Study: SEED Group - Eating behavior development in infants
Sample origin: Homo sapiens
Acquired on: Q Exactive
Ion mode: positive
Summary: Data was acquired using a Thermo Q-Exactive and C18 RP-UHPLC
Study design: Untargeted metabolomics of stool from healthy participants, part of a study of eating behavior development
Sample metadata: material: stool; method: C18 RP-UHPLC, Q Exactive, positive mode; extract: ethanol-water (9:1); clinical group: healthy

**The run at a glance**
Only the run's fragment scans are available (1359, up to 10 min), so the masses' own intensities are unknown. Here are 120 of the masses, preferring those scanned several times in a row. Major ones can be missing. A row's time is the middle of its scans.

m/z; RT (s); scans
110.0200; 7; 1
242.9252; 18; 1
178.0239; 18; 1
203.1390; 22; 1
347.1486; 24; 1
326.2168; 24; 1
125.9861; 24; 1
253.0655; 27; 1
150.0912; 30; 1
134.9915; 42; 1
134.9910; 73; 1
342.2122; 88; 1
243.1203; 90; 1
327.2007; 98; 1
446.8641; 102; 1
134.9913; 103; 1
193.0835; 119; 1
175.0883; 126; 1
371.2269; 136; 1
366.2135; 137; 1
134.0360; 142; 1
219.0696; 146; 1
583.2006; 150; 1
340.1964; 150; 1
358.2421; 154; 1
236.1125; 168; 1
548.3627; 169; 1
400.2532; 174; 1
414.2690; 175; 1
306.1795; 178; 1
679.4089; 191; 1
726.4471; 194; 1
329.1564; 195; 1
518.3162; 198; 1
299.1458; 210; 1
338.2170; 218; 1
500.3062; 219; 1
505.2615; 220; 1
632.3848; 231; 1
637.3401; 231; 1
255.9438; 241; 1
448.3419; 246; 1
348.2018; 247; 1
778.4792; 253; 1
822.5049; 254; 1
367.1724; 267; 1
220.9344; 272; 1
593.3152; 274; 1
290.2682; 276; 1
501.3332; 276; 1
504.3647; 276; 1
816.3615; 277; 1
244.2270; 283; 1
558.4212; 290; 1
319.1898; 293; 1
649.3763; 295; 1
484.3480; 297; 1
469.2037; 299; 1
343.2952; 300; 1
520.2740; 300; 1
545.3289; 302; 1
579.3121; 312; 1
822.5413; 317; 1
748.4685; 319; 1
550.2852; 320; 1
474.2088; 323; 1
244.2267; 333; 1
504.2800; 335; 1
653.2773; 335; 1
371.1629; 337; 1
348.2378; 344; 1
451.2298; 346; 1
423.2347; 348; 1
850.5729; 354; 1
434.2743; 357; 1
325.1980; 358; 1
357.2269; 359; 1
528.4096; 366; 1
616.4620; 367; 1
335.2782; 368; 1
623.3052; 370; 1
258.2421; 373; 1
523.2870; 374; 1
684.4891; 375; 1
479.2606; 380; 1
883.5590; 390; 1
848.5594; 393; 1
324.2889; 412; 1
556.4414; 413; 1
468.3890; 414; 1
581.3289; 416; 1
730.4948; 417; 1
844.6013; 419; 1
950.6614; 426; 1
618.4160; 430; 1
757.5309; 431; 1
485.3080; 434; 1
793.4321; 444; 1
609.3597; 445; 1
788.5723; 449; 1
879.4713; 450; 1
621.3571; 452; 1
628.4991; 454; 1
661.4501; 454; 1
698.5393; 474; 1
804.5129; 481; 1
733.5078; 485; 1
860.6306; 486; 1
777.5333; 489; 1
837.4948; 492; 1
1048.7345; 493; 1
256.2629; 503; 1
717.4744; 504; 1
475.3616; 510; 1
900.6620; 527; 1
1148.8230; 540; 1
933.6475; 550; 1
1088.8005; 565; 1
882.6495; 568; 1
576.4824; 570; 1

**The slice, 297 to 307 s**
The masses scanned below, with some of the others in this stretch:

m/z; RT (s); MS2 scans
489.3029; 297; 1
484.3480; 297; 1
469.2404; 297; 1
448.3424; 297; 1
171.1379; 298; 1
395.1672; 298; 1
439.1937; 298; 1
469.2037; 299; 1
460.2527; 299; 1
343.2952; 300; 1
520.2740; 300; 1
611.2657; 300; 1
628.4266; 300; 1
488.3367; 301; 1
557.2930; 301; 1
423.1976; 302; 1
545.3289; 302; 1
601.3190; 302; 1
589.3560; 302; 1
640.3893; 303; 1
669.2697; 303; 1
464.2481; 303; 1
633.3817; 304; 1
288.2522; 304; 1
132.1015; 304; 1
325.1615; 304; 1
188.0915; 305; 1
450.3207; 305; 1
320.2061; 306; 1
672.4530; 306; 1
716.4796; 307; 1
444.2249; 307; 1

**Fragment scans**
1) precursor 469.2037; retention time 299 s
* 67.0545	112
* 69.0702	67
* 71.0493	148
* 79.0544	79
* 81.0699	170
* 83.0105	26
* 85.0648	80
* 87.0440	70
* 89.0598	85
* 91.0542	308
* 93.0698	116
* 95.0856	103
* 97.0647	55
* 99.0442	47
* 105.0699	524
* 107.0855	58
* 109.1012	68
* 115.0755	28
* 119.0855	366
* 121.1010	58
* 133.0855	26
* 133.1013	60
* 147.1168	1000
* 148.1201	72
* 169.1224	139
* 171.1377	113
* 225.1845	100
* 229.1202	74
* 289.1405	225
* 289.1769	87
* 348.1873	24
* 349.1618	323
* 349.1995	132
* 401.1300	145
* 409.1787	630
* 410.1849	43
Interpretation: Ion C21H34NaO10+, likely [M+Na]+ of C21H34O10; structure open. Confidence 0.90. Class: Carboxylic acids and derivatives.
Fragment ions: 67.0545 C5H7+; 69.0702 C5H9+; 71.0493 C4H7O+; 79.0544 C6H7+; 81.0699 C6H9+; 85.0648 C5H9O+; 87.0440 C4H7O2+; 89.0598 C4H9O2+; 91.0542 C7H7+; 93.0698 C7H9+; 95.0856 C7H11+; 97.0647 C6H9O+; 99.0442 C5H7O2+; 105.0699 C8H9+; 107.0855 C8H11+; 109.1012 C8H13+; 119.0855 C9H11+; 121.1010 C9H13+; 147.1168 C11H15+; 169.1224 C10H17O2+; 171.1377 C10H19O2+; 225.1845 C14H25O2+; 229.1202 C13H18NaO2+; 289.1405 C15H22NaO4+; 289.1769 C16H26NaO3+; 349.1618 C17H26NaO6+

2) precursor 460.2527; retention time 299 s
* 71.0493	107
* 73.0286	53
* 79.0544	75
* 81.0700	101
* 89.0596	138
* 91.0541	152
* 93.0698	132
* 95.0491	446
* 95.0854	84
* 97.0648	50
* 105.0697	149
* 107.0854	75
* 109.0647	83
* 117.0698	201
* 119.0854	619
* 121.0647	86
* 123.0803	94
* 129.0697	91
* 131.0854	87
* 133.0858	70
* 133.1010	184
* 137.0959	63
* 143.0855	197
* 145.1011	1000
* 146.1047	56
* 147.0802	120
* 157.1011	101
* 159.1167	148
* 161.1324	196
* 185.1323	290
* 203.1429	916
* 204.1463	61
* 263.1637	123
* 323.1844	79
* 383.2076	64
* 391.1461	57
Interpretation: Ion C22H38NO9+, likely [M+NH4]+ of C22H34O9; structure open. Confidence 0.96.
Fragment ions: 71.0493 C4H7O+; 73.0286 C3H5O2+; 79.0544 C6H7+; 81.0700 C6H9+; 89.0596 C4H9O2+; 91.0541 C7H7+; 93.0698 C7H9+; 95.0491 C6H7O+; 95.0854 C7H11+; 97.0648 C6H9O+; 105.0697 C8H9+; 107.0854 C8H11+; 109.0647 C7H9O+; 117.0698 C9H9+; 119.0854 C9H11+; 121.0647 C8H9O+; 123.0803 C8H11O+; 129.0697 C10H9+; 131.0854 C10H11+; 137.0959 C9H13O+; 143.0855 C11H11+; 145.1011 C11H13+; 147.0802 C10H11O+; 157.1011 C12H13+; 159.1167 C12H15+; 161.1324 C12H17+; 185.1323 C14H17+; 203.1429 C14H19O+; 263.1637 C16H23O3+; 323.1844 C18H27O5+; 383.2076 C20H31O7+ (C2H7NO2 lost)

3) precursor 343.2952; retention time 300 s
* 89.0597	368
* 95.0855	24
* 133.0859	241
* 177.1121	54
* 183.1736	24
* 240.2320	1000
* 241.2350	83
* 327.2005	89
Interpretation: Composition C19H39N2O3+; not identified further. Confidence 1.00.
Fragment ions: 240.2320 C15H30NO+

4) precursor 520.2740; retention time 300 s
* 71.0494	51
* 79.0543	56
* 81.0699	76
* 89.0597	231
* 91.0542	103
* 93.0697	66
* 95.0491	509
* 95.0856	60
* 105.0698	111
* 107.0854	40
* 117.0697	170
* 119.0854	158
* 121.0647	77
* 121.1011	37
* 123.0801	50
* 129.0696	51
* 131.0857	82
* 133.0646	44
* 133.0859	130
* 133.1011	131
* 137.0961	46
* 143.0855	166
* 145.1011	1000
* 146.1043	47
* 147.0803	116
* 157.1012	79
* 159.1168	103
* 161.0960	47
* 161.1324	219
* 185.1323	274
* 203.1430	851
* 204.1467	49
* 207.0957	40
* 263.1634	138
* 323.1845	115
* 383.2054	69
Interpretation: Ion C24H42NO11+, likely [M+NH4]+ of C24H38O11; structure open. Confidence 0.93.
Fragment ions: 71.0494 C4H7O+; 79.0543 C6H7+; 81.0699 C6H9+; 89.0597 C4H9O2+; 91.0542 C7H7+; 93.0697 C7H9+; 95.0491 C6H7O+; 95.0856 C7H11+; 105.0698 C8H9+; 107.0854 C8H11+; 117.0697 C9H9+; 119.0854 C9H11+; 121.0647 C8H9O+; 123.0801 C8H11O+; 129.0696 C10H9+; 131.0857 C10H11+; 133.0646 C9H9O+; 137.0961 C9H13O+; 143.0855 C11H11+; 145.1011 C11H13+; 147.0803 C10H11O+; 157.1012 C12H13+; 159.1168 C12H15+; 161.0960 C11H13O+; 161.1324 C12H17+; 185.1323 C14H17+; 203.1430 C14H19O+; 263.1634 C16H23O3+; 323.1845 C18H27O5+; 383.2054 C20H31O7+

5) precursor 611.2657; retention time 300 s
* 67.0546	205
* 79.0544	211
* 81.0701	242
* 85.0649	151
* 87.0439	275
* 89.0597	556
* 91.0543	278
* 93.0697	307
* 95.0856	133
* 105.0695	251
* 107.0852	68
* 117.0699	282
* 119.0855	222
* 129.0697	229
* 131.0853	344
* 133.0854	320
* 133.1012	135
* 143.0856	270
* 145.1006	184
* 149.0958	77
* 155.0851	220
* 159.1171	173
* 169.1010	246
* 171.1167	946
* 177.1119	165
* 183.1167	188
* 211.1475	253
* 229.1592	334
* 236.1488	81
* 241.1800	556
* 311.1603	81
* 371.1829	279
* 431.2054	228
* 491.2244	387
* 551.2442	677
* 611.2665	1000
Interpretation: Ion formula probably C28H44NaO13+. Confidence 0.59.
Fragment ions: 67.0546 C5H7+; 79.0544 C6H7+; 81.0701 C6H9+; 85.0649 C5H9O+; 87.0439 C4H7O2+; 89.0597 C4H9O2+; 91.0543 C7H7+; 93.0697 C7H9+; 95.0856 C7H11+; 105.0695 C8H9+; 107.0852 C8H11+; 117.0699 C9H9+; 119.0855 C9H11+; 129.0697 C10H9+; 131.0853 C10H11+; 143.0856 C11H11+; 145.1006 C11H13+; 149.0958 C10H13O+; 155.0851 C12H11+; 159.1171 C12H15+; 169.1010 C13H13+; 171.1167 C13H15+; 177.1119 C8H17O4+; 183.1167 C14H15+; 211.1475 C16H19+; 229.1592 C16H21O+; 241.1800 C14H25O3+; 311.1603 C18H24NaO3+; 371.1829 C20H28NaO5+; 431.2054 C22H32NaO7+; 551.2442 C26H40NaO11+ (C2H4O2 lost); 611.2665 C28H44NaO13+ precursor

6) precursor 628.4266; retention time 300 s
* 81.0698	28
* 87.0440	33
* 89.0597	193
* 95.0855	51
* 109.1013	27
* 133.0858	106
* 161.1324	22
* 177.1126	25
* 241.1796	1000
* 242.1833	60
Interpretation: Ion C30H62NO12+, likely [M+NH4]+ of C30H58O12; structure open. Confidence 0.85.
Fragment ions: 89.0597 C4H9O2+; 95.0855 C7H11+; 241.1796 C14H25O3+

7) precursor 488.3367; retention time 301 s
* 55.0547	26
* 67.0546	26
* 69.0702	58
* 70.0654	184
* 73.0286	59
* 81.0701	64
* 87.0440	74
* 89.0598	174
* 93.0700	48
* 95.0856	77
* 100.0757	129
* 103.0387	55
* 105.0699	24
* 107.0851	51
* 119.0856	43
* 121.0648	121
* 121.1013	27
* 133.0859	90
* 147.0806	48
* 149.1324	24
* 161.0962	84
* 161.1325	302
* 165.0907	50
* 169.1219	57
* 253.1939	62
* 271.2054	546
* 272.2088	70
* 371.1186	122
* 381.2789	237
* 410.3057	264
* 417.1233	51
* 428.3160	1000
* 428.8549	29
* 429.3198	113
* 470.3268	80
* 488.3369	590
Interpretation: Composition C29H46NO5+; not identified further. Confidence 1.00.
Fragment ions: 69.0702 C5H9+; 70.0654 C4H8N+; 73.0286 C3H5O2+; 81.0701 C6H9+; 87.0440 C4H7O2+; 93.0700 C7H9+; 95.0856 C7H11+; 100.0757 C5H10NO+; 103.0387 C4H7O3+; 107.0851 C8H11+; 119.0856 C9H11+; 121.0648 C8H9O+; 147.0806 C10H11O+; 161.0962 C11H13O+; 161.1325 C12H17+; 165.0907 C10H13O2+; 169.1219 C10H17O2+; 253.1939 C19H25+; 271.2054 C19H27O+; 381.2789 C26H37O2+; 410.3057 C27H40NO2+ (C2H6O3 lost); 428.3160 C27H42NO3+ (C2H4O2 lost); 470.3268 C29H44NO4+ (H2O lost); 488.3369 C29H46NO5+ precursor

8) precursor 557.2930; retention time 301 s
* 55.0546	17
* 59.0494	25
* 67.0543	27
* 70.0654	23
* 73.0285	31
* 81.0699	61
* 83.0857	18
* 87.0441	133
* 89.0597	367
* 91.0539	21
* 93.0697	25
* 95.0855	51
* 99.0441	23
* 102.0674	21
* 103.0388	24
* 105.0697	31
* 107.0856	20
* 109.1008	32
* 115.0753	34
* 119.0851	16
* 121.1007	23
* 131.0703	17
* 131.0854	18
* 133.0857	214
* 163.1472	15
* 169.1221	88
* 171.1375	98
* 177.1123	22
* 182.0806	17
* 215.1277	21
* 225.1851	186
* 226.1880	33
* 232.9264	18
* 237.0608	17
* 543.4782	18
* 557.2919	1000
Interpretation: Ion formula probably C26H46NaO11+. Another ion of the same compound would help confirm this. Confidence 0.59.
Fragment ions: 55.0546 C4H7+; 59.0494 C3H7O+; 67.0543 C5H7+; 73.0285 C3H5O2+; 81.0699 C6H9+; 83.0857 C6H11+; 87.0441 C4H7O2+; 89.0597 C4H9O2+; 91.0539 C7H7+; 93.0697 C7H9+; 95.0855 C7H11+; 99.0441 C5H7O2+; 103.0388 C4H7O3+; 105.0697 C8H9+; 107.0856 C8H11+; 109.1008 C8H13+; 115.0753 C6H11O2+; 119.0851 C9H11+; 121.1007 C9H13+; 131.0703 C6H11O3+; 131.0854 C10H11+; 163.1472 C12H19+; 169.1221 C10H17O2+; 171.1375 C10H19O2+; 177.1123 C8H17O4+; 215.1277 C11H19O4+; 225.1851 C14H25O2+; 237.0608 C8H13O8+; 557.2919 C26H46NaO11+ precursor

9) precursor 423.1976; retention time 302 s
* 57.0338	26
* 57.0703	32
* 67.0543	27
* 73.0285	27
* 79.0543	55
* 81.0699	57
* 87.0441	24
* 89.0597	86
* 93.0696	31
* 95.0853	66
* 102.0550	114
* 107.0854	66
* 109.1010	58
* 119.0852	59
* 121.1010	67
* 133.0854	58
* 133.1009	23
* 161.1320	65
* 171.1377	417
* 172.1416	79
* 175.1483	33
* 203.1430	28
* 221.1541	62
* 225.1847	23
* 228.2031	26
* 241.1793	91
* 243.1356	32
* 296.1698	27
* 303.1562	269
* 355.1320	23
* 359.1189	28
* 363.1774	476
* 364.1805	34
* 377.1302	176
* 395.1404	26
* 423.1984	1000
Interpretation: Ion C20H32NaO8+, likely [M+Na]+ of C20H32O8; structure open. Confidence 0.99.
Fragment ions: 57.0338 C3H5O+; 57.0703 C4H9+; 67.0543 C5H7+; 73.0285 C3H5O2+; 79.0543 C6H7+; 81.0699 C6H9+; 87.0441 C4H7O2+; 89.0597 C4H9O2+; 93.0696 C7H9+; 95.0853 C7H11+; 107.0854 C8H11+; 109.1010 C8H13+; 119.0852 C9H11+; 121.1010 C9H13+; 161.1320 C12H17+; 171.1377 C10H19O2+; 175.1483 C13H19+; 203.1430 C14H19O+; 221.1541 C14H21O2+; 225.1847 C14H25O2+; 241.1793 C14H25O3+; 243.1356 C14H20NaO2+; 303.1562 C16H24NaO4+; 363.1774 C18H28NaO6+ (C2H4O2 lost); 423.1984 C20H32NaO8+ precursor

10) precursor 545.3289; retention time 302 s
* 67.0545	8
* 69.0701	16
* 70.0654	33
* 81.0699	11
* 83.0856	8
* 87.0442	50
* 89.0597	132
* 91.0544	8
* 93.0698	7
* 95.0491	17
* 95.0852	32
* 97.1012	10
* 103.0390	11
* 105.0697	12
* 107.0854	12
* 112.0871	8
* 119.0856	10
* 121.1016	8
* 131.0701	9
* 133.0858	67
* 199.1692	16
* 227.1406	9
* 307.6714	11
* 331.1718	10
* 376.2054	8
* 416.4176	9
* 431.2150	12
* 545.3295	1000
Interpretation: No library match. No confident formula. Small ions: 121.1016 C9H13+, 119.0856 C9H11+, 107.0854 C8H11+, 105.0697 C8H9+, 103.0390 C4H7O3+, 97.1012 C7H13+, 95.0852 C7H11+, 93.0698 C7H9+, 91.0544 C7H7+, 89.0597 C4H9O2+, 87.0442 C4H7O2+, 83.0856 C6H11+, 81.0699 C6H9+, 70.0654 C4H8N+, 69.0701 C5H9+, 67.0545 C5H7+.

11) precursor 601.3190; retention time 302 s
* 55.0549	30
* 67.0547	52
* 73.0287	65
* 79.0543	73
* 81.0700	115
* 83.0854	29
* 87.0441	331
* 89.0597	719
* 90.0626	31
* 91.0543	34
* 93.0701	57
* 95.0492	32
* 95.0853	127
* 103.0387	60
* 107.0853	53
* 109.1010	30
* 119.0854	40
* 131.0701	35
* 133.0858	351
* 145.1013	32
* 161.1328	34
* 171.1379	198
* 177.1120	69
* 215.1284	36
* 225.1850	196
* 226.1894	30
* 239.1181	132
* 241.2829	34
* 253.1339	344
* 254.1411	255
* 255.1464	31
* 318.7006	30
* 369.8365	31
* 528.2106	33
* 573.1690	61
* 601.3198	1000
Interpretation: Ion formula probably C28H50NaO12+. Another ion of the same compound would help confirm this. Confidence 0.74.
Fragment ions: 55.0549 C4H7+; 67.0547 C5H7+; 73.0287 C3H5O2+; 79.0543 C6H7+; 81.0700 C6H9+; 83.0854 C6H11+; 87.0441 C4H7O2+; 89.0597 C4H9O2+; 91.0543 C7H7+; 93.0701 C7H9+; 95.0492 C6H7O+; 95.0853 C7H11+; 103.0387 C4H7O3+; 107.0853 C8H11+; 109.1010 C8H13+; 119.0854 C9H11+; 131.0701 C6H11O3+; 145.1013 C11H13+; 161.1328 C12H17+; 171.1379 C10H19O2+; 177.1120 C8H17O4+; 215.1284 C11H19O4+; 225.1850 C14H25O2+; 601.3198 C28H50NaO12+ precursor

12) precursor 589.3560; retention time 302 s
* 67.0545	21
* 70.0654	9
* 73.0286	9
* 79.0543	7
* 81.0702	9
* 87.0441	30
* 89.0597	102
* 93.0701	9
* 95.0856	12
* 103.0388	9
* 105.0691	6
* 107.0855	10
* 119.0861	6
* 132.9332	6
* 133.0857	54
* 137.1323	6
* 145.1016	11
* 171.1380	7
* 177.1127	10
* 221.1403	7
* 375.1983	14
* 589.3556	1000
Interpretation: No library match. No confident formula. Small ions: 145.1016 C11H13+, 137.1323 C10H17+, 119.0861 C9H11+, 107.0855 C8H11+, 105.0691 C8H9+, 103.0388 C4H7O3+, 95.0856 C7H11+, 93.0701 C7H9+, 89.0597 C4H9O2+, 87.0441 C4H7O2+, 81.0702 C6H9+, 79.0543 C6H7+, 73.0286 C3H5O2+, 70.0654 C4H8N+, 67.0545 C5H7+.

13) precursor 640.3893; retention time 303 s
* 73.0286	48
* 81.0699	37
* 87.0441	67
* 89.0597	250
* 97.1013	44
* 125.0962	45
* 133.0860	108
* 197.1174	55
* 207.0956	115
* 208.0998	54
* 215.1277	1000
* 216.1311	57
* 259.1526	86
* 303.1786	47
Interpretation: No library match. No confident formula. Small ions: 89.0597 C4H9O2+, 87.0441 C4H7O2+.

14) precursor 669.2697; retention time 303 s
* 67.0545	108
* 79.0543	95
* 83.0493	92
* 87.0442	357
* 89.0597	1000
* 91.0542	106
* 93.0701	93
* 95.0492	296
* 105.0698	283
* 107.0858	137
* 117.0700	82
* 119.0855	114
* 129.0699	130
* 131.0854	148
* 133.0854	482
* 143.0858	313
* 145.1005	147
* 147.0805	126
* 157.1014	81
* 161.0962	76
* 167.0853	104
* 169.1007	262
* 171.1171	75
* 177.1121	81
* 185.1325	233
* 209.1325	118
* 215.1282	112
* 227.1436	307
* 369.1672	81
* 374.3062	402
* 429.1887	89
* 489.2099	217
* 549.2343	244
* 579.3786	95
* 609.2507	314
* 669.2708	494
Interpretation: Ion formula probably C30H46NaO15+. Another ion of the same compound would help confirm this. Confidence 0.56.
Fragment ions: 67.0545 C5H7+; 79.0543 C6H7+; 83.0493 C5H7O+; 87.0442 C4H7O2+; 89.0597 C4H9O2+; 91.0542 C7H7+; 93.0701 C7H9+; 95.0492 C6H7O+; 105.0698 C8H9+; 107.0858 C8H11+; 117.0700 C9H9+; 119.0855 C9H11+; 129.0699 C10H9+; 131.0854 C10H11+; 143.0858 C11H11+; 145.1005 C11H13+; 147.0805 C10H11O+; 157.1014 C12H13+; 161.0962 C11H13O+; 167.0853 C13H11+; 169.1007 C13H13+; 171.1171 C13H15+; 177.1121 C8H17O4+; 185.1325 C14H17+; 209.1325 C16H17+; 215.1282 C11H19O4+; 227.1436 C16H19O+; 369.1672 C20H26NaO5+; 429.1887 C22H30NaO7+; 489.2099 C24H34NaO9+; 549.2343 C28H37O11+; 609.2507 C28H42NaO13+ (C2H4O2 lost); 669.2708 C30H46NaO15+ precursor

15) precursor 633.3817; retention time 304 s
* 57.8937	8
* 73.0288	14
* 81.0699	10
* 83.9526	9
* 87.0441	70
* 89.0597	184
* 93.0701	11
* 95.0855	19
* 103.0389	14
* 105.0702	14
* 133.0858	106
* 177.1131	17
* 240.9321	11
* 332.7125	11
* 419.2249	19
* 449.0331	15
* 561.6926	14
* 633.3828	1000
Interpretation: Appears at about the same time as scan 6, and together they fit one molecule, C30H58O12, as [M+NH4]+ there and [M+Na]+ here. That would make the ion C30H58NaO12+.
Fragment ions: 73.0288 C3H5O2+; 81.0699 C6H9+; 87.0441 C4H7O2+; 89.0597 C4H9O2+; 93.0701 C7H9+; 95.0855 C7H11+; 103.0389 C4H7O3+; 105.0702 C8H9+; 177.1131 C8H17O4+; 633.3828 C30H58NaO12+ precursor

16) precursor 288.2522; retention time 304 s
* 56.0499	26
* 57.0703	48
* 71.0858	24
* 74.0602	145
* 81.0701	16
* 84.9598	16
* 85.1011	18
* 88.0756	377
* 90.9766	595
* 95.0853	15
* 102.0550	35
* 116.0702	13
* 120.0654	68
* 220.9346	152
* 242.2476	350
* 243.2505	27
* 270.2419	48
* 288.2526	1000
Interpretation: Composition C16H34NO3+; not identified further. Confidence 1.00.
Fragment ions: 56.0499 C3H6N+; 57.0703 C4H9+; 74.0602 C3H8NO+; 88.0756 C4H10NO+; 102.0550 C4H8NO2+; 120.0654 C4H10NO3+; 242.2476 C15H32NO+ (CH2O2 lost); 270.2419 C16H32NO2+ (H2O lost); 288.2526 C16H34NO3+ precursor

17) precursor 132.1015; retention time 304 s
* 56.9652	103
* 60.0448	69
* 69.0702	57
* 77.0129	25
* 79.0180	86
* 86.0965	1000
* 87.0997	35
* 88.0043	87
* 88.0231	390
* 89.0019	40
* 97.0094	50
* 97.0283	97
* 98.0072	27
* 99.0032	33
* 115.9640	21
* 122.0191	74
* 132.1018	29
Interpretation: [M+H]+ of C6H13NO2; a weak lead is Leucine, CC(C)CC(N)C(=O)O or something close to it. Confidence 0.50.
Fragment ions: 60.0448 C2H6NO+ (C4H8O lost); 69.0702 C5H9+ (CH5NO2 lost); 86.0965 C5H12N+ (CH2O2 lost); 132.1018 C6H14NO2+ precursor

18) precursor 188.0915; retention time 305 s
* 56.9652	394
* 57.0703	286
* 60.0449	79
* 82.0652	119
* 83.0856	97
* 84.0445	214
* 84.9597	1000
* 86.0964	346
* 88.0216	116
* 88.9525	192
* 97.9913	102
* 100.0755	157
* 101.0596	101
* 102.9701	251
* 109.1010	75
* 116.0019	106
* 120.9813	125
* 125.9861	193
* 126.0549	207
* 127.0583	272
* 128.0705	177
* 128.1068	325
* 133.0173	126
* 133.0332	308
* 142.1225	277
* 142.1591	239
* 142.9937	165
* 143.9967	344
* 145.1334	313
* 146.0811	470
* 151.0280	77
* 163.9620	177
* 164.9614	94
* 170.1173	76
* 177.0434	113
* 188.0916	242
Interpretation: Ion formula probably C8H14NO4+. Some main peaks are unassigned, so the spectrum may be mixed.

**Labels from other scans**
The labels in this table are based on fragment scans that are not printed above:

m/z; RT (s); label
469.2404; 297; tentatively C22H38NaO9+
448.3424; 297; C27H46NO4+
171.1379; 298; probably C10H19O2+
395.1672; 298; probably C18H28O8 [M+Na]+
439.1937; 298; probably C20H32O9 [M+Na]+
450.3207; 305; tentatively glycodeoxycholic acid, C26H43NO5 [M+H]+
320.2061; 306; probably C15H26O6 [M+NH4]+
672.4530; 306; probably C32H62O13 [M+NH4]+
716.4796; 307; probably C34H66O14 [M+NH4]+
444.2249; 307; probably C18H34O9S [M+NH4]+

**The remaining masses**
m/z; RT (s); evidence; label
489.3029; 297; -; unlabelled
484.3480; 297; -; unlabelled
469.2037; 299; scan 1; probably C21H34O10 [M+Na]+
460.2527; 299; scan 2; probably C22H34O9 [M+NH4]+
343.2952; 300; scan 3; C19H39N2O3+
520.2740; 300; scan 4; probably C24H38O11 [M+NH4]+
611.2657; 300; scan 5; tentatively C28H44NaO13+
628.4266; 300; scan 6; probably C30H58O12 [M+NH4]+
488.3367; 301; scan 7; C29H46NO5+
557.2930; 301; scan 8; tentatively C26H46NaO11+
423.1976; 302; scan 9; probably C20H32O8 [M+Na]+
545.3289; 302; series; probably an ethoxylated polymer, one of a series 44.026 Da apart in neutral mass
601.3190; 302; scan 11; tentatively C28H50NaO12+
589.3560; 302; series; probably an ethoxylated polymer, one of a series 44.026 Da apart in neutral mass
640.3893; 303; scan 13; unlabelled
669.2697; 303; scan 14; tentatively C30H46NaO15+
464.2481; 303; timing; probably [M+NH4]+ of the molecule that gives 469.2037 (C21H34O10)
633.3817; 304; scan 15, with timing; probably [M+Na]+ of the molecule that gives 628.4266 (C30H58O12)
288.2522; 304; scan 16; C16H34NO3+
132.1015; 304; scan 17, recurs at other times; tentatively Leucine or an isomer, C6H13NO2 [M+H]+ (perhaps background, or a peak's tail)
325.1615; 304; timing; probably [M+Na]+ of the molecule that gives 320.2061 (C15H26O6)
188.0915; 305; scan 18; tentatively C8H14NO4+ (the spectrum may be mixed)

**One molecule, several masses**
- At 299 s, 2 masses probably come from one molecule, C21H34O10: 469.2037 [M+Na]+ and 464.2481 [M+NH4]+.
- At 300 s, 2 masses probably come from one molecule, C30H58O12: 628.4266 [M+NH4]+ and 633.3817 [M+Na]+.
- At 306 s, 2 masses probably come from one molecule, C15H26O6: 320.2061 [M+NH4]+ and 325.1615 [M+Na]+.